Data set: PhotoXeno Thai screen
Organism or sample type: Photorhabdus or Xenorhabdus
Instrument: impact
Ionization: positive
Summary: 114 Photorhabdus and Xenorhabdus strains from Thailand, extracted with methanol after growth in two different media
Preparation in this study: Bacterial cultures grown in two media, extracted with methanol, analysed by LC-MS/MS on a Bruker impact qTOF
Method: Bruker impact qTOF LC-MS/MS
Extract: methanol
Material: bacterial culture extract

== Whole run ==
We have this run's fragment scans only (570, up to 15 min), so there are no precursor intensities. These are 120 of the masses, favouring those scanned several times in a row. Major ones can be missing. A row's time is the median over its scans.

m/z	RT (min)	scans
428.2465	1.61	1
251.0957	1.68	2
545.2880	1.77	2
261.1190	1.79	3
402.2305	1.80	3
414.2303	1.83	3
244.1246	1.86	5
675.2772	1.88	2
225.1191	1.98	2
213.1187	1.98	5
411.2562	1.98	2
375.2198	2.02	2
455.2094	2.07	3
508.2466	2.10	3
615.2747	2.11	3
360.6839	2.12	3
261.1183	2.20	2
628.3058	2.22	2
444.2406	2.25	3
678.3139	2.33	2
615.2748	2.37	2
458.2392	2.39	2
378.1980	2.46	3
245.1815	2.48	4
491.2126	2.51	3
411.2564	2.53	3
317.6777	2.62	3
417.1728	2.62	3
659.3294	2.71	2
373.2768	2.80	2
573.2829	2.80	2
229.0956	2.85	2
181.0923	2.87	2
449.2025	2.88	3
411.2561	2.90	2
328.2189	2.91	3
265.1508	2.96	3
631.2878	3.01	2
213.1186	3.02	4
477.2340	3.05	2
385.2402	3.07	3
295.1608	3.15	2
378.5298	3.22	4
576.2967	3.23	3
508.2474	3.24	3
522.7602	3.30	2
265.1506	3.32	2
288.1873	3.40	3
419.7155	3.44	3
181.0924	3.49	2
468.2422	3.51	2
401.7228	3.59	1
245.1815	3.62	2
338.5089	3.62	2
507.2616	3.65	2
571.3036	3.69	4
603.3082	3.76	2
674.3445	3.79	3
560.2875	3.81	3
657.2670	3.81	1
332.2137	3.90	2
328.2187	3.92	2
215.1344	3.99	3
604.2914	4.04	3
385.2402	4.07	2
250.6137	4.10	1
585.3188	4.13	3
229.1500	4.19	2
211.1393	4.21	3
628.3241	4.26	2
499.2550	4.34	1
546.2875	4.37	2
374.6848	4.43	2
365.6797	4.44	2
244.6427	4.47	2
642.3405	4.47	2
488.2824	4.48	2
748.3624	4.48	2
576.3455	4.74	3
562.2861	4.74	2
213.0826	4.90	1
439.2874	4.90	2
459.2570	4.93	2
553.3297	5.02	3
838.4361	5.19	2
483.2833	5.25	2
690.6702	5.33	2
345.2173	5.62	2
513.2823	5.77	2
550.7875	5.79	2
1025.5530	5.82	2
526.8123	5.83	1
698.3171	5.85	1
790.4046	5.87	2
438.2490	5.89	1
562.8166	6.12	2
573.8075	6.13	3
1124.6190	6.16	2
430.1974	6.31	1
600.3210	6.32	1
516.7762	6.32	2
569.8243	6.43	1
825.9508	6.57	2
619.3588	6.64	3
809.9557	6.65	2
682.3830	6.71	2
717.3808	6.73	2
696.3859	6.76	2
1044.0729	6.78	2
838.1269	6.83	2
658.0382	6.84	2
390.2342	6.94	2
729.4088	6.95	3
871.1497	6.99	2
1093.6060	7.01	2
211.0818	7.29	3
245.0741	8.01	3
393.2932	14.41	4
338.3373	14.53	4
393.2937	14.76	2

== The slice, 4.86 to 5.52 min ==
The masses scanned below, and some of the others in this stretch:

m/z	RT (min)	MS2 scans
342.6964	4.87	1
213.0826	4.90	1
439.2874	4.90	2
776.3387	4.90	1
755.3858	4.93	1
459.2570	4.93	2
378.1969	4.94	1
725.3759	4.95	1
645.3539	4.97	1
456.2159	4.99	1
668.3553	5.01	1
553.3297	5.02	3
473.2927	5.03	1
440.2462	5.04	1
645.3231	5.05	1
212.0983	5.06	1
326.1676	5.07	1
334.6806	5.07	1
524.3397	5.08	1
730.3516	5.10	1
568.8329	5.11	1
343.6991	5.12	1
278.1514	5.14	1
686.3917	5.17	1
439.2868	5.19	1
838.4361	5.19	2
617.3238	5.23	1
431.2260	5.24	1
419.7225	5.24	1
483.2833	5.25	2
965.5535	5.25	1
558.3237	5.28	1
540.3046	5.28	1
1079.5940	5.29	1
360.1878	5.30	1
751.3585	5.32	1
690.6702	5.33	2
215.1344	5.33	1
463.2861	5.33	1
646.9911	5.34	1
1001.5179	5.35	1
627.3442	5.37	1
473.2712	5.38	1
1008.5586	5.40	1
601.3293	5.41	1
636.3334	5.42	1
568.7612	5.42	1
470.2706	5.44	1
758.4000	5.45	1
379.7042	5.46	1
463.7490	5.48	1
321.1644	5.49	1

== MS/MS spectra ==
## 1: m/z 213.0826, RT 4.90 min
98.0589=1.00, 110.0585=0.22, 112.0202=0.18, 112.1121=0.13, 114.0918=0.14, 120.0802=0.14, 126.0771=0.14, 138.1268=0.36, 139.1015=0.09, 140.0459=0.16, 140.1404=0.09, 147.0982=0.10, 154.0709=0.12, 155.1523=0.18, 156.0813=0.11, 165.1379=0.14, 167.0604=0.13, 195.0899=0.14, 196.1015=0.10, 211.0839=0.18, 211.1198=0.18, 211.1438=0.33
No confident match or formula.

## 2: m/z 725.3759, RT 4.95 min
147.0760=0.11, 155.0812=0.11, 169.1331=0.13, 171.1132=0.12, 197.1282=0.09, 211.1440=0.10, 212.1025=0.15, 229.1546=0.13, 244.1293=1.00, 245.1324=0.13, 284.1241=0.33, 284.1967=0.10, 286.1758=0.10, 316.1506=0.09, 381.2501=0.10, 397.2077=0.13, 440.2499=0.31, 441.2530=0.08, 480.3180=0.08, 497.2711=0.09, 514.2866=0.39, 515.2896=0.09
Likely formula C32H52N8O11 ([M+H]+, ion C32H53N8O11+). Estimated probability 0.82.
Fragment ions: 147.0760 C5H11N2O3+ | 155.0812 C7H11N2O2+ | 169.1331 C9H17N2O+ | 171.1132 C8H15N2O2+ | 197.1282 C10H17N2O2+ | 211.1440 C11H19N2O2+ | 212.1025 C9H14N3O3+

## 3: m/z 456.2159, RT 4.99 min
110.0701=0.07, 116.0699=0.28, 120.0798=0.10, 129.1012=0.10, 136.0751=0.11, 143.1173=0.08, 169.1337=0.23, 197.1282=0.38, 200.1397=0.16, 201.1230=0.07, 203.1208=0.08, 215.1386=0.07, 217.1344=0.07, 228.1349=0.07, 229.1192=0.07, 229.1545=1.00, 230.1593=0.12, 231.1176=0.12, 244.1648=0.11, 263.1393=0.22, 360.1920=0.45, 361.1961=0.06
Fragments with one fitting formula: 116.0699 C5H10NO2+. Tentative formulas, best first: C17H34N3O11+ 0.14.

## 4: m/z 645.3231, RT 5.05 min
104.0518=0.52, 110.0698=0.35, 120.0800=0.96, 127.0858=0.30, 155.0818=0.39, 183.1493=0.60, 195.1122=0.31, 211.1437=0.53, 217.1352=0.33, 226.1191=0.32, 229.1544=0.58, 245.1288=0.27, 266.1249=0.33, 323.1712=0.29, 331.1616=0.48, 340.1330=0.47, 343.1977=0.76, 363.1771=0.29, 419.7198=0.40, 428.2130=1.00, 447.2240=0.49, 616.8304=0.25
No confident match or formula.

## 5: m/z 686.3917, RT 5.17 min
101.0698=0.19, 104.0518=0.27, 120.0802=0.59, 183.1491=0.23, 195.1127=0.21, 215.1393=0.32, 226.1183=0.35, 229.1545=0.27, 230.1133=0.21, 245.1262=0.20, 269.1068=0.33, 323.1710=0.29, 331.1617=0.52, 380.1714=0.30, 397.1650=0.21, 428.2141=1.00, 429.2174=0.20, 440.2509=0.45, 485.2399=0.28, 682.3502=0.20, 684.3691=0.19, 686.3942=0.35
[M+H]+ of C33H51N9O7; a weak lead is CCC(C)C(NC(=O)C1CCCN1C(=O)C(Cc1ccccc1)NC(=O)C1CCCN1C(=O)CNC(=O)C(N)CCCNC(=N)N)C(=O)O or something close to it. This scan alone may not settle the call. Estimated probability 0.52.
Fragment ions: 101.0698 C4H9N2O+ | 195.1127 C10H15N2O2+ | 226.1183 C10H16N3O3+ | 686.3942 C33H52N9O7+ (precursor)

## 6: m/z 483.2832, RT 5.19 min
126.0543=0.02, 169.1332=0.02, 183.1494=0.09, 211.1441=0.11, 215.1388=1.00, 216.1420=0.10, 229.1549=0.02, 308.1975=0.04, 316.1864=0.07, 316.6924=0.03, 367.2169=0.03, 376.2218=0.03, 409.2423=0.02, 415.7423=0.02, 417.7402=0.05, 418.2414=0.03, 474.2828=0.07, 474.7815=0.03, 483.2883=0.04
Tentative formulas, best first: C28H39N2O5+ 0.11.

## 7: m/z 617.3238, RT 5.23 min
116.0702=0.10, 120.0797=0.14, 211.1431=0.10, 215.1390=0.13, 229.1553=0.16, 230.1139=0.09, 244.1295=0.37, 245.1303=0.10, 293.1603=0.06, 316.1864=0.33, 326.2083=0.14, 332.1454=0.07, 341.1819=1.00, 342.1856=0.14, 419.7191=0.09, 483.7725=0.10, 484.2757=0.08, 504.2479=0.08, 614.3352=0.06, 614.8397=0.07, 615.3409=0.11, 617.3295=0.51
Likely formula C30H44N6O8 ([M+H]+, ion C30H45N6O8+). This scan alone may not settle the call. Estimated probability 0.82.
Fragment ions: 116.0702 C5H10NO2+ | 211.1431 C11H19N2O2+ | 617.3295 C30H45N6O8+ (precursor)

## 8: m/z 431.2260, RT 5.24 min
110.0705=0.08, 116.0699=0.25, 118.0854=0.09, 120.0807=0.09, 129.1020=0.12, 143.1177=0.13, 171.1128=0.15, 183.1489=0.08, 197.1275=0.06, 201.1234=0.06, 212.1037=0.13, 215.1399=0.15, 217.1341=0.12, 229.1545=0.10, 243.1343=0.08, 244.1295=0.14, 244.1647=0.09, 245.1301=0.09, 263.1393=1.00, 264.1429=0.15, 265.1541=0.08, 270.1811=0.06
Fragments with one fitting formula: 118.0854 C5H12NO2+, 116.0699 C5H10NO2+. Tentative formulas, best first: C22H31N4O5+ 0.13.

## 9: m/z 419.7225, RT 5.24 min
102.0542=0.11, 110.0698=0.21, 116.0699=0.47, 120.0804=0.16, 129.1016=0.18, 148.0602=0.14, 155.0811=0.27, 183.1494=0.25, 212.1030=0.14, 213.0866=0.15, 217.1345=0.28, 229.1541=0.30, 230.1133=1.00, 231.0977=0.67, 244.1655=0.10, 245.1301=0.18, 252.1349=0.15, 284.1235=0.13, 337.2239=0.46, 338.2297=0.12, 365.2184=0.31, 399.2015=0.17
Fragments with one fitting formula: 116.0699 C5H10NO2+, 102.0542 C4H8NO2+.

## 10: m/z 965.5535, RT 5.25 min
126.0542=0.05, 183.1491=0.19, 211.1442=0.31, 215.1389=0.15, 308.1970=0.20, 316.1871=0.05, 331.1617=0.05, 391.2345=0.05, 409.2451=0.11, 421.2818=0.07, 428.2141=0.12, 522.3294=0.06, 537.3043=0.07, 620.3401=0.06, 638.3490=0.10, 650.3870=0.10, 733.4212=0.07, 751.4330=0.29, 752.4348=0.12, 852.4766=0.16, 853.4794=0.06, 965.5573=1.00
[M+H]+ of C45H76N10O13; a weak lead is CCC(C)C(N)C(=O)N1CCCC1C(=O)N1CCCC1C(=O)NC(CC(C)C)C(=O)NC(C(=O)NC(CCC(N)=O)C(=O)NC(C(=O)N1CCCC1C(=O)NC(C(=O)O)C(C)C)C(C)O)C(C)O or something close to it. Estimated probability 0.50.
Fragment ions: 126.0542 C6H8NO2+ | 211.1442 C11H19N2O2+ | 965.5573 C45H77N10O13+ (precursor)

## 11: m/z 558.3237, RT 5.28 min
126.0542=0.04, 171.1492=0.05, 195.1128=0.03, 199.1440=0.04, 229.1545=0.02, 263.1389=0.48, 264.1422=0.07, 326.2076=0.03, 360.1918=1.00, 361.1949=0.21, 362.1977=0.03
[M+H]+ of C29H43N5O6; a weak lead is CC(C)C(N)C(=O)NC(C(=O)N1CCCC1C(=O)N1CCCC1C(=O)NC(Cc1ccccc1)C(=O)O)C(C)C or something close to it. Estimated probability 0.70. Likely class: Polypeptides.
Fragment ions: 126.0542 C6H8NO2+ | 171.1492 C9H19N2O+ | 360.1918 C19H26N3O4+

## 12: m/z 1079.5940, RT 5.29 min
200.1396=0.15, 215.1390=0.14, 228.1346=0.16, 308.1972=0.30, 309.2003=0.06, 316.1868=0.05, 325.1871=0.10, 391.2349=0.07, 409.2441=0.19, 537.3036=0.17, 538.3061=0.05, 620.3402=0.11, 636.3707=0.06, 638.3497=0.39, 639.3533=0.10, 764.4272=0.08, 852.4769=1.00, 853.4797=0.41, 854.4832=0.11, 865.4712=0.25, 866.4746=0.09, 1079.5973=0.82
[M+H]+ of C49H82N12O15; a weak lead is CCC(C)C(NC(=O)C(N)CC(N)=O)C(=O)N1CCCC1C(=O)N1CCCC1C(=O)NC(CC(C)C)C(=O)NC(C(=O)NC(CCC(N)=O)C(=O)NC(C(=O)N1CCCC1C(=O)NC(C(=O)O)C(C)C)C(C)O)C(C)O or something close to it. Estimated probability 0.51. Likely class: Polypeptides.
Ranked candidates for C49H82N12O15 [M+H]+: CCC(C)C(NC(=O)C(N)CC(N)=O)C(=O)N1CCCC1C(=O)N1CCCC1C(=O)NC(CC(C)C)C(=O)NC(C(=O)NC(CCC(N)=O)C(=O)NC(C(=O)N1CCCC1C(=O)NC(C(=O)O)C(C)C)C(C)O)C(C)O, p=34% | CC(C)CC(NC(=O)C1CCCN1C(=O)C1CCCN1C(=O)C(CC(C)C)NC(=O)C(N)CC(N)=O)C(=O)NC(C(=O)NC(CCC(N)=O)C(=O)NC(C(=O)N1CCCC1C(=O)NC(C(=O)O)C(C)C)C(C)O)C(C)O (in silico), p=3% | other, p=63%

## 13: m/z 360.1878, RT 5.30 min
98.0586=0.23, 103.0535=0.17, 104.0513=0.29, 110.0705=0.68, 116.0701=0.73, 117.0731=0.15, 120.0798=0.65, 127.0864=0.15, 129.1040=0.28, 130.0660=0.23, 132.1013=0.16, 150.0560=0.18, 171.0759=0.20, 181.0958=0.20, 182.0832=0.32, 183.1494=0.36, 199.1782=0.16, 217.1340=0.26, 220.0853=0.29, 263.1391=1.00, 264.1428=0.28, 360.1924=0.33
Fragments with one fitting formula: 116.0701 C5H10NO2+. Tentative formulas, best first: C19H26N3O4+ 0.08.

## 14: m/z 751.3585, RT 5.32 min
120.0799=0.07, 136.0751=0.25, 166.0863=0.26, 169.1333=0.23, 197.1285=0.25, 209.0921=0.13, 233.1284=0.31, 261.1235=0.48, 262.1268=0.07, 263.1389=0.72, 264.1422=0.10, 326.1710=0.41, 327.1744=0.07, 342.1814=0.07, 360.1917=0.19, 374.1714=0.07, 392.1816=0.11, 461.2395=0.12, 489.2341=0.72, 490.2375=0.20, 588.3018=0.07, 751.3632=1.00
[M+H]+ of C38H50N6O10; probably CC(C)C(NC(=O)C1CCCN1C(=O)C(N)Cc1ccc(O)cc1)C(=O)NC(CCC(=O)O)C(=O)N1CCCC1C(=O)NC(Cc1ccccc1)C(=O)O or a near isomer. Estimated probability 0.78. Likely class: Carboxylic acids and derivatives.
Fragment ions: 136.0751 C8H10NO+ | 166.0863 C9H12NO2+ | 169.1333 C9H17N2O+ | 197.1285 C10H17N2O2+ | 209.0921 C10H13N2O3+ | 751.3632 C38H51N6O10+ (precursor)

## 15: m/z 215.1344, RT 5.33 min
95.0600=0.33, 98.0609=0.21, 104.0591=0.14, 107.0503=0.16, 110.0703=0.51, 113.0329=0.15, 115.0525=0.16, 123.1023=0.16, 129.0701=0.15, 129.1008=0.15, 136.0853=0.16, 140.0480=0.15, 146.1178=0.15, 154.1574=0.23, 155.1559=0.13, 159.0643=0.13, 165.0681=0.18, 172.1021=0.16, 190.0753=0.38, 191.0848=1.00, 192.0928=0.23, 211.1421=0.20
Ion formula probably C6H15N8O+. May be an in-source fragment. Some main peaks are unassigned, so the spectrum may be mixed.

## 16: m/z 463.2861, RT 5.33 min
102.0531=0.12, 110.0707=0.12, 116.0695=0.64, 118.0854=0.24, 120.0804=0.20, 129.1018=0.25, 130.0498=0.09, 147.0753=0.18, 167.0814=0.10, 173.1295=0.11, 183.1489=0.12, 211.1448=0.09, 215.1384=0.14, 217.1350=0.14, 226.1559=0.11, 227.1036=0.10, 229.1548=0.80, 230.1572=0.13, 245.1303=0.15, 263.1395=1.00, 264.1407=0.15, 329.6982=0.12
Ion formula probably C22H40N4NaO5+. This ion alone may not settle the call. Estimated probability 0.61.
Fragment ions: 110.0707 C5H8N3+ | 116.0695 C5H10NO2+ | 118.0854 C5H12NO2+ | 130.0498 C5H8NO3+

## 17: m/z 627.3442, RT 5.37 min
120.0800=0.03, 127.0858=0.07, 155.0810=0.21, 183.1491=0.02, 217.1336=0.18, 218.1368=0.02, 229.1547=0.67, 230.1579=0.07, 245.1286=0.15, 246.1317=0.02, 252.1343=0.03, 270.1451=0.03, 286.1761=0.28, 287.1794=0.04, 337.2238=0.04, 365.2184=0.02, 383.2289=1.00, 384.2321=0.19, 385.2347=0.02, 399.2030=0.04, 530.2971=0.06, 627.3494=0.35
[M+H]+ of C32H46N6O7; probably Isoleucine, L-prolyl-phenylalanyl-prolylglycyl-prolyl-, CCC(C)C(NC(=O)C1CCCN1C(=O)CNC(=O)C1CCCN1C(=O)C(Cc1ccccc1)NC(=O)C1CCCN1)C(=O)O or a near isomer. Estimated probability 0.72. Likely class: Polypeptides.
Fragment ions: 127.0858 C6H11N2O+ | 155.0810 C7H11N2O2+ | 217.1336 C13H17N2O+ | 399.2030 C21H27N4O4+ | 530.2971 C27H40N5O6+ | 627.3494 C32H47N6O7+ (precursor)

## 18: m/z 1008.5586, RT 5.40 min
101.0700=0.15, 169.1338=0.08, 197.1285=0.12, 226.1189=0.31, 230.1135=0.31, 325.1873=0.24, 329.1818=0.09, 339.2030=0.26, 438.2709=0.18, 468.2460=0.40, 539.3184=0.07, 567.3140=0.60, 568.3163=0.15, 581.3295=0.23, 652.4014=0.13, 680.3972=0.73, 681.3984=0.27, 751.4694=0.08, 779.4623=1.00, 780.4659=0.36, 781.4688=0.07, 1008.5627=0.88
[M+H]+ of C46H77N11O14; a weak lead is CCC(C)C(NC(=O)C(CCC(=O)O)NC(=O)C(CC(C)C)NC(=O)C(CCC(N)=O)NC(=O)C1CCCN1C(=O)C(N)C(C)C)C(=O)NC(C(=O)N1CCCC1C(=O)NC(CC(N)=O)C(=O)O)C(C)C or something close to it. Estimated probability 0.63.
Fragment ions: 101.0700 C4H9N2O+ | 169.1338 C9H17N2O+ | 197.1285 C10H17N2O2+ | 1008.5627 C46H78N11O14+ (precursor)

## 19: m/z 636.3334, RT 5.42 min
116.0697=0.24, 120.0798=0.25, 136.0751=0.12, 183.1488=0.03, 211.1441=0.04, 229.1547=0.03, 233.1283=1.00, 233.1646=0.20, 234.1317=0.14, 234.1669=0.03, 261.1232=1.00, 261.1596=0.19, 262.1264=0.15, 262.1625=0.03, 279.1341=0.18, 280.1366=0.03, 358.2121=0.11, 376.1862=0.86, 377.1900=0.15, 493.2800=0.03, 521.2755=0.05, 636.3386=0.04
Likely formula C34H45N5O7 ([M+H]+, ion C34H46N5O7+). This scan alone may not settle the call. Estimated probability 0.93.
Ranked candidates for C34H45N5O7 [M+H]+: CC(C)CC(NC(=O)C(N)Cc1ccccc1)C(=O)N1CCCC1C(=O)NC(Cc1ccc(O)cc1)C(=O)N1CCCC1C(=O)O (in silico), p=5% | CCC(C)C(NC(=O)C(N)Cc1ccccc1)C(=O)N1CCCC1C(=O)NC(Cc1ccc(O)cc1)C(=O)N1CCCC1C(=O)O (in silico), p=5% | other, p=90%
Fragment ions: 116.0697 C5H10NO2+ | 136.0751 C8H10NO+ | 211.1441 C11H19N2O2+ | 233.1283 C13H17N2O2+ | 233.1646 C14H21N2O+ | 521.2755 C29H37N4O5+ | 636.3386 C34H46N5O7+ (precursor)

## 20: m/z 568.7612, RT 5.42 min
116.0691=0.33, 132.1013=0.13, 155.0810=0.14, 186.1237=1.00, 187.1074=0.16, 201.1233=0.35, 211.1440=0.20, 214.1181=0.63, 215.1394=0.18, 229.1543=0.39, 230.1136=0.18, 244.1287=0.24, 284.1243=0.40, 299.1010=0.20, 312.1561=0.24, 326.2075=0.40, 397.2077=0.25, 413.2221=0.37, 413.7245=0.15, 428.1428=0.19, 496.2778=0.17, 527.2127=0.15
Fragments with one fitting formula: 116.0691 C5H10NO2+.

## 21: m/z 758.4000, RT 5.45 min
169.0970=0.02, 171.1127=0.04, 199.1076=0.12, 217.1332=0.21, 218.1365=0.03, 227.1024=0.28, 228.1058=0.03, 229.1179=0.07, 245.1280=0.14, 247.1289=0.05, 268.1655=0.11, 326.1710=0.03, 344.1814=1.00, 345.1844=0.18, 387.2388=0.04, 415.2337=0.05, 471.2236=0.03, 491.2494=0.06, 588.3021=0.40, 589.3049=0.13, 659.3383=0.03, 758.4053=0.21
Likely formula C37H55N7O10 ([M+H]+, ion C37H56N7O10+). Estimated probability 0.88. Likely class: Carboxylic acids and derivatives.
Ranked candidates for C37H55N7O10 [M+H]+: CC(NC(=O)C(N)C(C)C)C(=O)N1CCCC1C(=O)NC(Cc1ccccc1)C(=O)N1CCCC1C(=O)NC(CCC(=O)O)C(=O)NC(C(=O)O)C(C)C (in silico), p=22% | other, p=78%
Fragment ions: 171.1127 C8H15N2O2+ | 199.1076 C9H15N2O3+ | 217.1332 C13H17N2O+ | 245.1280 C14H17N2O2+ | 758.4053 C37H56N7O10+ (precursor)

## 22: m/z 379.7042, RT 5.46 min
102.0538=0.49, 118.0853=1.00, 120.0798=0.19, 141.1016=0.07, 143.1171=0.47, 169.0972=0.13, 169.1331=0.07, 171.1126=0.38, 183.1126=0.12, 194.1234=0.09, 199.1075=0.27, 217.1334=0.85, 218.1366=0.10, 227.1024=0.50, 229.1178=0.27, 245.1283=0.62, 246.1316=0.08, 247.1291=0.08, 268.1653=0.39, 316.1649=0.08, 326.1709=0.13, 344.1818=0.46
Fragments with one fitting formula: 118.0853 C5H12NO2+, 102.0538 C4H8NO2+.

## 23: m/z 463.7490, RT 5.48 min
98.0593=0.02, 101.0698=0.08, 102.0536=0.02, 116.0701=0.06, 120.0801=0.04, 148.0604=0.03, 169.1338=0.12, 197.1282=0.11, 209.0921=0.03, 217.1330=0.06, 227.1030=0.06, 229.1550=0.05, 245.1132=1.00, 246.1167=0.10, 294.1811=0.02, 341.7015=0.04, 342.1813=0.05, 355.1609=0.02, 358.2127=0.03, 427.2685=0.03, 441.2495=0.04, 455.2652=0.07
Fragments with one fitting formula: 116.0701 C5H10NO2+, 101.0698 C4H9N2O+.

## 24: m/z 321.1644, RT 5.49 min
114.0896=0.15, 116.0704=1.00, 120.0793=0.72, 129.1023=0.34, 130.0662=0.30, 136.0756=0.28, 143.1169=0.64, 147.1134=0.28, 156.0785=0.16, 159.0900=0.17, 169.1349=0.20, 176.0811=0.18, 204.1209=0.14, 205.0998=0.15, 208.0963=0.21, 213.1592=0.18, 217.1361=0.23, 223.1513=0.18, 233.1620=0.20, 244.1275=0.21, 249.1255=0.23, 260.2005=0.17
Fragments with one fitting formula: 116.0704 C5H10NO2+. Tentative formulas, best first: C13H25N2O7+ 0.15.

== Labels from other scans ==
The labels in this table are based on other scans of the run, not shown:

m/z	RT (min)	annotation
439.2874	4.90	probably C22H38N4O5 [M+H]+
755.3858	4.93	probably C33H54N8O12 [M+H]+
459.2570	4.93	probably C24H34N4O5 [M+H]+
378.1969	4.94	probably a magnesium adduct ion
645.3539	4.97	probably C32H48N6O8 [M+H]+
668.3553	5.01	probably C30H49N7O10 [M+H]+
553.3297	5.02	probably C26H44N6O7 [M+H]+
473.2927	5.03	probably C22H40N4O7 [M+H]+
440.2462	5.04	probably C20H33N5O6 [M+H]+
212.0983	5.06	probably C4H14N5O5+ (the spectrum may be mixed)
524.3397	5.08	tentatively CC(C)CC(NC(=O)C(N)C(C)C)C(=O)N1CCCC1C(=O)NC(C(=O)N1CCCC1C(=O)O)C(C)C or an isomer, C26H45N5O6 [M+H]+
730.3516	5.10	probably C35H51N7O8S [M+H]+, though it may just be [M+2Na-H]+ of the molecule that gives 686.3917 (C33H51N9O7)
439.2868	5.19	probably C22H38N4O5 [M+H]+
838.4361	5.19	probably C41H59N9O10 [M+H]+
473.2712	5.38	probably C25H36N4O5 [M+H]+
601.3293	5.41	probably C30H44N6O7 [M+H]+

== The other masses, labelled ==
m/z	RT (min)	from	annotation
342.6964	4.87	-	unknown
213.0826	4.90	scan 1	unknown
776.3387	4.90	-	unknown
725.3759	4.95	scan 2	probably C32H52N8O11 [M+H]+
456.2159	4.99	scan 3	unknown
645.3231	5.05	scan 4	unknown
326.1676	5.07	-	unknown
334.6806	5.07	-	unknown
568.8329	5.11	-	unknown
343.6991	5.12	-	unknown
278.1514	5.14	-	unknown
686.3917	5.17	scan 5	tentatively CCC(C)C(NC(=O)C1CCCN1C(=O)C(Cc1ccccc1)NC(=O)C1CCCN1C(=O)CNC(=O)C(N)CCCNC(=N)N)C(=O)O or an isomer, C33H51N9O7 [M+H]+
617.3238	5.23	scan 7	probably C30H44N6O8 [M+H]+
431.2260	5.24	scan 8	unknown
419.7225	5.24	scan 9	unknown
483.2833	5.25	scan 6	unknown
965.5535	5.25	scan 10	tentatively CCC(C)C(N)C(=O)N1CCCC1C(=O)N1CCCC1C(=O)NC(CC(C)C)C(=O)NC(C(=O)NC(CCC(N)=O)C(=O)NC(C(=O)N1CCCC1C(=O)NC(C(=O)O)C(C)C)C(C)O)C(C)O or an isomer, C45H76N10O13 [M+H]+
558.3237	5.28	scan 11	tentatively CC(C)C(N)C(=O)NC(C(=O)N1CCCC1C(=O)N1CCCC1C(=O)NC(Cc1ccccc1)C(=O)O)C(C)C or an isomer, C29H43N5O6 [M+H]+
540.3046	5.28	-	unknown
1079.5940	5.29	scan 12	tentatively CCC(C)C(NC(=O)C(N)CC(N)=O)C(=O)N1CCCC1C(=O)N1CCCC1C(=O)NC(CC(C)C)C(=O)NC(C(=O)NC(CCC(N)=O)C(=O)NC(C(=O)N1CCCC1C(=O)NC(C(=O)O)C(C)C)C(C)O)C(C)O or an isomer, C49H82N12O15 [M+H]+
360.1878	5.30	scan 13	unknown
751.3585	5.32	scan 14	likely CC(C)C(NC(=O)C1CCCN1C(=O)C(N)Cc1ccc(O)cc1)C(=O)NC(CCC(=O)O)C(=O)N1CCCC1C(=O)NC(Cc1ccccc1)C(=O)O or an isomer, C38H50N6O10 [M+H]+
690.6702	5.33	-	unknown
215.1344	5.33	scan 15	tentatively C6H15N8O+ (the spectrum may be mixed)
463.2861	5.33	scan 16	tentatively C22H40N4NaO5+
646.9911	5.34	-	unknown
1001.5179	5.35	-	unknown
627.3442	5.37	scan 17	likely Isoleucine, L-prolyl-phenylalanyl-prolylglycyl-prolyl- or an isomer, C32H46N6O7 [M+H]+
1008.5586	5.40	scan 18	tentatively CCC(C)C(NC(=O)C(CCC(=O)O)NC(=O)C(CC(C)C)NC(=O)C(CCC(N)=O)NC(=O)C1CCCN1C(=O)C(N)C(C)C)C(=O)NC(C(=O)N1CCCC1C(=O)NC(CC(N)=O)C(=O)O)C(C)C or an isomer, C46H77N11O14 [M+H]+
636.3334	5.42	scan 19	probably C34H45N5O7 [M+H]+
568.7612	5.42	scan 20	unknown
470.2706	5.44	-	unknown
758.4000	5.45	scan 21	probably C37H55N7O10 [M+H]+
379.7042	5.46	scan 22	unknown
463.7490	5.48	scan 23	unknown
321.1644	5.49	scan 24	unknown